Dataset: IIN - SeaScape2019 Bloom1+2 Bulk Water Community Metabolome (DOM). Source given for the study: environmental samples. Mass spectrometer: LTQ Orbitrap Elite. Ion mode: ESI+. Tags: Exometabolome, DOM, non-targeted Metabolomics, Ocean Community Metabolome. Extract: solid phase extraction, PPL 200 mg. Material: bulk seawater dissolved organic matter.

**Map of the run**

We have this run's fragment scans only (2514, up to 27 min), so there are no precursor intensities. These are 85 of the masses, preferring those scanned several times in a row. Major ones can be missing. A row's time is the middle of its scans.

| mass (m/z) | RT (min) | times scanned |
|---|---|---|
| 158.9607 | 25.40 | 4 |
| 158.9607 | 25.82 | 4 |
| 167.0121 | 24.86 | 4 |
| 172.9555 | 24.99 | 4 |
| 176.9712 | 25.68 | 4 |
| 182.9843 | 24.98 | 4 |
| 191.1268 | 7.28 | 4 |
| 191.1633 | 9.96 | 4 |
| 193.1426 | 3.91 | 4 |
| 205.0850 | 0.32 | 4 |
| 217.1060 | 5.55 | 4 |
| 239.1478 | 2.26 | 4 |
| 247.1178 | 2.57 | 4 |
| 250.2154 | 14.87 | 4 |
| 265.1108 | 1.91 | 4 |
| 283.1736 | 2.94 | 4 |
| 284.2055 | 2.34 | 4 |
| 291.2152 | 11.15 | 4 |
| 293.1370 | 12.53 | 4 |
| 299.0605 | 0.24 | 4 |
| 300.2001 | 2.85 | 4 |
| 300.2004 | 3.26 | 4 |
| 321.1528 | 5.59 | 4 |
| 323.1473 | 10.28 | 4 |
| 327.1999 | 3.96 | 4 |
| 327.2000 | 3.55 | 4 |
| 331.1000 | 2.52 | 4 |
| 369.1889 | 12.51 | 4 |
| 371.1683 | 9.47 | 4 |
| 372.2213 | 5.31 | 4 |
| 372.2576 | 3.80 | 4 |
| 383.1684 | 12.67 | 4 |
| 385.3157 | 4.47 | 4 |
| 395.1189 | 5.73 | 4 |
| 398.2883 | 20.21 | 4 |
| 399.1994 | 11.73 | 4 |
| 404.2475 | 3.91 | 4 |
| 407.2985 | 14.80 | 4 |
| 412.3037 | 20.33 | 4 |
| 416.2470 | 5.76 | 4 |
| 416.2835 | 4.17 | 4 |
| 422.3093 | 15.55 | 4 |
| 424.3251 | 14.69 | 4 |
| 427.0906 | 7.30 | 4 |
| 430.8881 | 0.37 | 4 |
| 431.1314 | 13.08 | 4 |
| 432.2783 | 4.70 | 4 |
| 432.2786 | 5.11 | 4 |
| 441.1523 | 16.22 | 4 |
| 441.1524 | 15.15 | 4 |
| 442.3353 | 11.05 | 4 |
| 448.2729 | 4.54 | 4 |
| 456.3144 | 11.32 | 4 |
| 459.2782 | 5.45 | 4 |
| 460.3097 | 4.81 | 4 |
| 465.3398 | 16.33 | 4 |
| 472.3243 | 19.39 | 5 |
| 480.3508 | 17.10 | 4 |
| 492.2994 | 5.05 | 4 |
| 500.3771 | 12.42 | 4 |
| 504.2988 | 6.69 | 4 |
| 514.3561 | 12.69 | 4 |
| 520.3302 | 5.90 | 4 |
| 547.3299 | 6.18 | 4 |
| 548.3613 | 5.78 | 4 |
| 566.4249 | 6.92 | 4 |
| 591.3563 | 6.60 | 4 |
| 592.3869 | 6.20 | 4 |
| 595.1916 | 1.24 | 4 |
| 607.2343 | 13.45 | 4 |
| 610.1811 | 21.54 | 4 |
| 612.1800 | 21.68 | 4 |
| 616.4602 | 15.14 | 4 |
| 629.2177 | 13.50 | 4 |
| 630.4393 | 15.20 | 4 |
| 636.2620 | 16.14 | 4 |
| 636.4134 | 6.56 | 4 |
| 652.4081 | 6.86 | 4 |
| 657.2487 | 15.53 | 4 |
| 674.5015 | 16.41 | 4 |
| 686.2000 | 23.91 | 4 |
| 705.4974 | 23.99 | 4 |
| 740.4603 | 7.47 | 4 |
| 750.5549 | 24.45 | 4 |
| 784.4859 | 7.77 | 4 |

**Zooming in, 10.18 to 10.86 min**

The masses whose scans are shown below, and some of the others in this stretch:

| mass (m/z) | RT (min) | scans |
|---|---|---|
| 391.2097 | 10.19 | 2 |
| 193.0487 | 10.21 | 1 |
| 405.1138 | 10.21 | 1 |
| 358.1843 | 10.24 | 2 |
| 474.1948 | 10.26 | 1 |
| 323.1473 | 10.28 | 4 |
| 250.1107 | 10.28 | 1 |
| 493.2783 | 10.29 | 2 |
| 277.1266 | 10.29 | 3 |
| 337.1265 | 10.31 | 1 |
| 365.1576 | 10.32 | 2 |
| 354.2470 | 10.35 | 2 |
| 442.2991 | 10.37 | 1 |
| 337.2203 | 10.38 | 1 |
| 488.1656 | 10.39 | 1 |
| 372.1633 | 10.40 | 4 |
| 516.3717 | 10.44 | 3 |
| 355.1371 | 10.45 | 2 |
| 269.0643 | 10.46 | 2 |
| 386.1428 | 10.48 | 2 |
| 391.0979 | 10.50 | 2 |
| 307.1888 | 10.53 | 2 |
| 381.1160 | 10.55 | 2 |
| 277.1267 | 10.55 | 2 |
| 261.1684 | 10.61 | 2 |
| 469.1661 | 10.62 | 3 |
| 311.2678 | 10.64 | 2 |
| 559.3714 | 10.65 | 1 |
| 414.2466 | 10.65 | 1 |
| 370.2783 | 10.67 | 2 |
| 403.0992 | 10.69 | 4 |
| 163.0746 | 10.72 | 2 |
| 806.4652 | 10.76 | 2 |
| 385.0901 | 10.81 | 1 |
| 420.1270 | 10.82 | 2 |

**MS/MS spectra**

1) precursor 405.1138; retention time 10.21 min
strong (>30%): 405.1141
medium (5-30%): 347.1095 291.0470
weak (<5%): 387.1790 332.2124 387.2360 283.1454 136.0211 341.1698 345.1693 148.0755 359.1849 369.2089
Ion C18H22NaO9+, likely [M+Na]+ of C18H22O9; structure open.
Fragment ions: 405.1141: precursor; 347.1095: C16H20NaO7+ loss of C2H2O2; 291.0470: C12H12NaO7+ loss of C6H10O2

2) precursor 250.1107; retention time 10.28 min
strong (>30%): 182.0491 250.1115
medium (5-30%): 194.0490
Likely N-(3-methylbut-2-enyl)-2-methylsulfanyl-7H-purin-6-amine, CSc1nc(NCC=C(C)C)c2[nH]cnc2n1 (C11H15N5S, [M+H]+). Class: Imidazopyrimidines.
Possible structures for C11H15N5S [M+H]+ (probability): N-(3-methylbut-2-enyl)-2-methylsulfanyl-7H-purin-6-amine, CSc1nc(NCC=C(C)C)c2[nH]cnc2n1 0.74; not listed 0.26
Fragment ions: 250.1115: precursor; 194.0490: C7H8N5S+ (*CNc1nc(SC)nc2nc[nH]c12); 182.0491: C6H8N5S+ (*Nc1nc(SC)nc2nc[nH]c12)

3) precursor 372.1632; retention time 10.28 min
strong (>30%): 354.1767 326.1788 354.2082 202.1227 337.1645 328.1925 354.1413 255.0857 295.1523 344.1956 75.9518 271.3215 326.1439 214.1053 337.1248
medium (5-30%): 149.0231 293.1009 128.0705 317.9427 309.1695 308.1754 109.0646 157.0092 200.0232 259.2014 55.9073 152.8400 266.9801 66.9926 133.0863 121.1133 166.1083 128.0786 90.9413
The ion is C17H26NO8+. This scan alone may not settle the call.

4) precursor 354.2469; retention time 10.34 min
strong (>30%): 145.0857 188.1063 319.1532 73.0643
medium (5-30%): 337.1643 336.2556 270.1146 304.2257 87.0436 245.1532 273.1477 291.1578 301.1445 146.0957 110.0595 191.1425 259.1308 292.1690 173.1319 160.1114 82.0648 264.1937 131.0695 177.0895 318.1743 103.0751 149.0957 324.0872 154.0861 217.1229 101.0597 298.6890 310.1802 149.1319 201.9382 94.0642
Low-mass fragments fit 154.0861 C8H12NO2+, 149.1319 C11H17+, 149.0957 C10H13O+, 146.0957 C10H12N+, 145.0857 C7H13O3+, 131.0695 C6H11O3+, 110.0595 C6H8NO+, 103.0751 C5H11O2+, 101.0597 C5H9O2+, 87.0436 C4H7O2+, 82.0648 C5H8N+, 73.0643 C4H9O+.

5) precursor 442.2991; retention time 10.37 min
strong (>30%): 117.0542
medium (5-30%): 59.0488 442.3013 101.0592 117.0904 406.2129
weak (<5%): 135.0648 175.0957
Best ion formula, uncertain: C20H44NO9+. The call may need more than this one scan.
Fragment ions: 442.3013: precursor; 175.0957: C8H15O4+; 135.0648: C5H11O4+; 117.0904: C6H13O2+; 117.0542: C5H9O3+; 101.0592: C5H9O2+; 59.0488: C3H7O+

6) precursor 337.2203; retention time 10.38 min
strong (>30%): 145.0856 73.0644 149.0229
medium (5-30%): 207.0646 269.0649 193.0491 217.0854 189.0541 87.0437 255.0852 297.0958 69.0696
Best ion formula, uncertain: C16H33O7+. This ion alone may not settle the call.
Fragment ions: 145.0856: C7H13O3+ loss of C9H20O4; 87.0437: C4H7O2+; 73.0644: C4H9O+; 69.0696: C5H9+

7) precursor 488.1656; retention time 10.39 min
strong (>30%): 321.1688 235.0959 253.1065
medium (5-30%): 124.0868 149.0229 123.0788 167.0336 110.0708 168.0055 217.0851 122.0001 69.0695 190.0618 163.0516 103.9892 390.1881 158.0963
Low-mass fragments fit 158.0963 C11H12N+, 124.0868 C6H10N3+, 110.0708 C5H8N3+, 69.0695 C5H9+.

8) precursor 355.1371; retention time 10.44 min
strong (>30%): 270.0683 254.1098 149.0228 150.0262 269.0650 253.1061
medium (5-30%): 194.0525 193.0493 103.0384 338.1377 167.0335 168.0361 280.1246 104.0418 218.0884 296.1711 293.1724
The ion is C17H23O8+. This scan alone may not settle the call. Much of the strong signal is not assigned to this ion.

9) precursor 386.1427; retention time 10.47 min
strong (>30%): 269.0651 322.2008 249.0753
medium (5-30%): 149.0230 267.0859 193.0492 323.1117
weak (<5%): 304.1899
Ion C17H24NO9+, likely [M+NH4]+ of C17H20O9; structure open. Class: Benzene and substituted derivatives.
Fragment ions: 323.1117: C16H19O7+ loss of CH5NO2; 269.0651: C12H13O7+ loss of C5H11NO2; 267.0859: C13H15O6+ loss of C4H9NO3; 249.0753: C13H13O5+ loss of C4H11NO4; 193.0492: C10H9O4+ loss of C7H15NO5; 149.0230: C8H5O3+

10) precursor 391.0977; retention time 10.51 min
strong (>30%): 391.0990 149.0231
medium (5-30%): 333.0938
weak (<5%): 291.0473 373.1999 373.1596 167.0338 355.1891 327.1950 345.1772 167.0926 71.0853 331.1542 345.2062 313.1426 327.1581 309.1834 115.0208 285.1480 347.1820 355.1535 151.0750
Appears at about the same time as scan 9, and the two masses fit one molecule, C17H20O9, as [M+NH4]+ there and [M+Na]+ here. So this ion is probably C17H20NaO9+.
Fragment ions: 391.0990: precursor; 333.0938: C15H18NaO7+ loss of C2H2O2; 291.0473: C12H12NaO7+ loss of C5H8O2; 167.0338: C8H7O4+; 151.0750: C9H11O2+; 149.0231: C8H5O3+; 71.0853: C5H11+

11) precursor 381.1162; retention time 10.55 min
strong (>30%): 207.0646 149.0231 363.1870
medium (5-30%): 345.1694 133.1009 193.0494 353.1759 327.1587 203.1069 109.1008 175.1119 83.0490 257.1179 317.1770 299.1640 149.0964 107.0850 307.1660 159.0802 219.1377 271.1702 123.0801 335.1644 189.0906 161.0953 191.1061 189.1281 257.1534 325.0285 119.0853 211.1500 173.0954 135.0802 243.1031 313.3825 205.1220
Best ion formula, uncertain: C18H21O9+.
Fragment ions: 219.1377: C14H19O2+ loss of C4H2O7; 207.0646: C11H11O4+ loss of C7H10O5; 205.1220: C13H17O2+ loss of C5H4O7; 203.1069: C13H15O2+ loss of C5H6O7; 193.0494: C10H9O4+ loss of C8H12O5; 191.1061: C12H15O2+ loss of C6H6O7; 189.0906: C12H13O2+ loss of C6H8O7; 175.1119: C12H15O+; 173.0954: C12H13O+; 161.0953: C11H13O+; 159.0802: C11H11O+; 149.0964: C10H13O+; 149.0231: C8H5O3+; 135.0802: C9H11O+; 133.1009: C10H13+; 123.0801: C8H11O+; 119.0853: C9H11+; 109.1008: C8H13+; 107.0850: C8H11+; 83.0490: C5H7O+

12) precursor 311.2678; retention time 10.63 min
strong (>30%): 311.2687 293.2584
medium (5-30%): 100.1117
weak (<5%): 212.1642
[M+H]+ of C18H34N2O2; best candidate, uncertain: 1,8-diazacycloicosane-9,20-dione, O=C1CCCCCCCCCCC(=O)NCCCCCCN1.
Possible structures for C18H34N2O2 [M+H]+ (probability): 1,8-diazacycloicosane-9,20-dione, O=C1CCCCCCCCCCC(=O)NCCCCCCN1 0.52; not listed 0.48
Fragment ions: 311.2687: precursor; 293.2584: C18H33N2O+ loss of H2O; 212.1642: C12H22NO2+ loss of C6H13N; 100.1117: C6H14N+

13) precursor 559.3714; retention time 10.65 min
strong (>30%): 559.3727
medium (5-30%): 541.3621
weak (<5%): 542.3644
Best ion formula, uncertain: C32H51N2O6+.
Possible structures for C32H50N2O6 [M+H]+ (probability): CC1CC(C)CC(C)C(O)C(C#N)=CC=CCC(C2CCCC2C(=O)N2CCOCC2)OC(=O)CC(O)C(C)C1 0.12; CC1(C)CC(C(CC(=O)O)NC(=O)CON=C2C=C3CCC4C(CCC5(C)C4CCC5(C)O)C3(C)CC2)CCO1 0.04; not listed 0.84
Fragment ions: 559.3727: precursor; 541.3621: C32H49N2O5+ loss of H2O

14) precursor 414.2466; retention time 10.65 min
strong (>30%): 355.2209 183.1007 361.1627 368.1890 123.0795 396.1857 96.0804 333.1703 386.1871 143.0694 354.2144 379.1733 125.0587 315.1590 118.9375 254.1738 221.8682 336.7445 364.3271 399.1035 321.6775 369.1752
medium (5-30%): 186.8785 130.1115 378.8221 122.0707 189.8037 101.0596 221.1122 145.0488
The ion is C21H36NO7+. This scan alone may not settle the call.

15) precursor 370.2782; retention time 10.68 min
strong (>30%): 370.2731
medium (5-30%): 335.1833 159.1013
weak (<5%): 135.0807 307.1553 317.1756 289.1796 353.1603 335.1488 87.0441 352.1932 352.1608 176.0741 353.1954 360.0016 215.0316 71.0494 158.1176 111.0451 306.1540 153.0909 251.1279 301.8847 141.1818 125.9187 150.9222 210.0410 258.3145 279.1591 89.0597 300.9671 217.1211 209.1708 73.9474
Low-mass fragments fit 159.1013 C8H15O3+, 158.1176 C8H16NO2+, 153.0909 C9H13O2+, 89.0597 C4H9O2+, 87.0441 C4H7O2+, 71.0494 C4H7O+.

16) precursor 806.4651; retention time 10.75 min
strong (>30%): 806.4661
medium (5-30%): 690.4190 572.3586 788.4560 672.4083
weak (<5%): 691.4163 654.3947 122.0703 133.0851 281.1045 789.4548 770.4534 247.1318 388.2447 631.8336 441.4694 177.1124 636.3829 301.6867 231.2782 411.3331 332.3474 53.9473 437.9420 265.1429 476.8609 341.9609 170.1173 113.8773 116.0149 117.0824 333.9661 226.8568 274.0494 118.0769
Precursor loses H2O to 788.4560. Low-mass fragments fit 170.1173 C9H16NO2+, 133.0851 C6H13O3+.

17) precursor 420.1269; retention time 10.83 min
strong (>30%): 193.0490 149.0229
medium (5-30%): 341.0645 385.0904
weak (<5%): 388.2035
Tentatively O=C(O)c1ccc(C(=O)OCCOC(=O)c2ccc(C(=O)OCCO)cc2)cc1 or a related isomer (C20H18O9, [M+NH4]+).
Possible structures for C20H18O9 [M+NH4]+ (probability): O=C(O)c1ccc(C(=O)OCCOC(=O)c2ccc(C(=O)OCCO)cc2)cc1 0.35; not listed 0.65
Fragment ions: 385.0904: C20H17O8+ loss of H2O + NH3; 341.0645: C18H13O7+; 193.0490: C10H9O4+; 149.0229: C8H5O3+

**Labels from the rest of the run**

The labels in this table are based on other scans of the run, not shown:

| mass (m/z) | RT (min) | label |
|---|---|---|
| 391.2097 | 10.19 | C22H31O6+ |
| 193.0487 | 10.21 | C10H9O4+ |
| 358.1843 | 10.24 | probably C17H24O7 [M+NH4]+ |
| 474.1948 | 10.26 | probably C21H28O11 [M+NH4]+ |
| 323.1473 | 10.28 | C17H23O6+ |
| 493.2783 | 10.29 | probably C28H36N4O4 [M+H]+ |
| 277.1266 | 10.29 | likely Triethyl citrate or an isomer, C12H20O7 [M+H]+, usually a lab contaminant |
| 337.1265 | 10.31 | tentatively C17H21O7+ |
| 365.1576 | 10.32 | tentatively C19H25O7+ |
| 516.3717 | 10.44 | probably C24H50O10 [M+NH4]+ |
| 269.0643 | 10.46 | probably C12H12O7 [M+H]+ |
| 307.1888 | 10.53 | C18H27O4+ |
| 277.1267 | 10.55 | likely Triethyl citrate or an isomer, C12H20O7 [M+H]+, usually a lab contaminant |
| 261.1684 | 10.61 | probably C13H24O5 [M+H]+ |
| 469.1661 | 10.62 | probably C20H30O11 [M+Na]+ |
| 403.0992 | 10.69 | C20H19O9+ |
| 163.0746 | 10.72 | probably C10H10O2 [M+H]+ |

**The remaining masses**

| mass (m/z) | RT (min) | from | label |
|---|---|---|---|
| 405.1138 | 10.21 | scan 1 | probably C18H22O9 [M+Na]+ |
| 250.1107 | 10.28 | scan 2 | likely N-(3-methylbut-2-enyl)-2-methylsulfanyl-7H-purin-6-amine, C11H15N5S [M+H]+ |
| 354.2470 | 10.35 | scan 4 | not assigned |
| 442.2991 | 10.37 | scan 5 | tentatively C20H44NO9+ |
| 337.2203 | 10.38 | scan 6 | tentatively C16H33O7+ |
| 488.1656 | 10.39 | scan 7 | not assigned |
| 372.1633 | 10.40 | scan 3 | probably C17H26NO8+ |
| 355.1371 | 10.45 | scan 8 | probably C17H23O8+ (the spectrum may be mixed) |
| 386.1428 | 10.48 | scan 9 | probably C17H20O9 [M+NH4]+ |
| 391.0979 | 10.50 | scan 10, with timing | probably [M+Na]+ of the molecule that gives 386.1428 (C17H20O9) |
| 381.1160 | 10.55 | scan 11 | tentatively C18H21O9+ |
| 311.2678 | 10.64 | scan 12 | tentatively 1,8-diazacycloicosane-9,20-dione, C18H34N2O2 [M+H]+, usually a lab contaminant |
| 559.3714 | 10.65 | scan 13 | tentatively C32H51N2O6+ |
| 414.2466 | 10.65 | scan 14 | probably C21H36NO7+ |
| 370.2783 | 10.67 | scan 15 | not assigned |
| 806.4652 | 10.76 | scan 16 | not assigned |
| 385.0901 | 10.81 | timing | probably [M+H-H2O]+ of the molecule that gives 420.1270 (C20H18O9), usually a lab contaminant |
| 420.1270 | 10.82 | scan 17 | tentatively O=C(O)c1ccc(C(=O)OCCOC(=O)c2ccc(C(=O)OCCO)cc2)cc1 or an isomer, C20H18O9 [M+NH4]+, usually a lab contaminant |

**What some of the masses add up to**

- At 10.48 min, 2 masses probably come from one molecule, C17H20O9: 386.1428 [M+NH4]+ and 391.0979 [M+Na]+.
- At 10.82 min, 2 masses probably come from one molecule, tentatively O=C(O)c1ccc(C(=O)OCCOC(=O)c2ccc(C(=O)OCCO)cc2)cc1 or an isomer (C20H18O9), usually a lab contaminant: 420.1270 [M+NH4]+ and 385.0901 [M+H-H2O]+.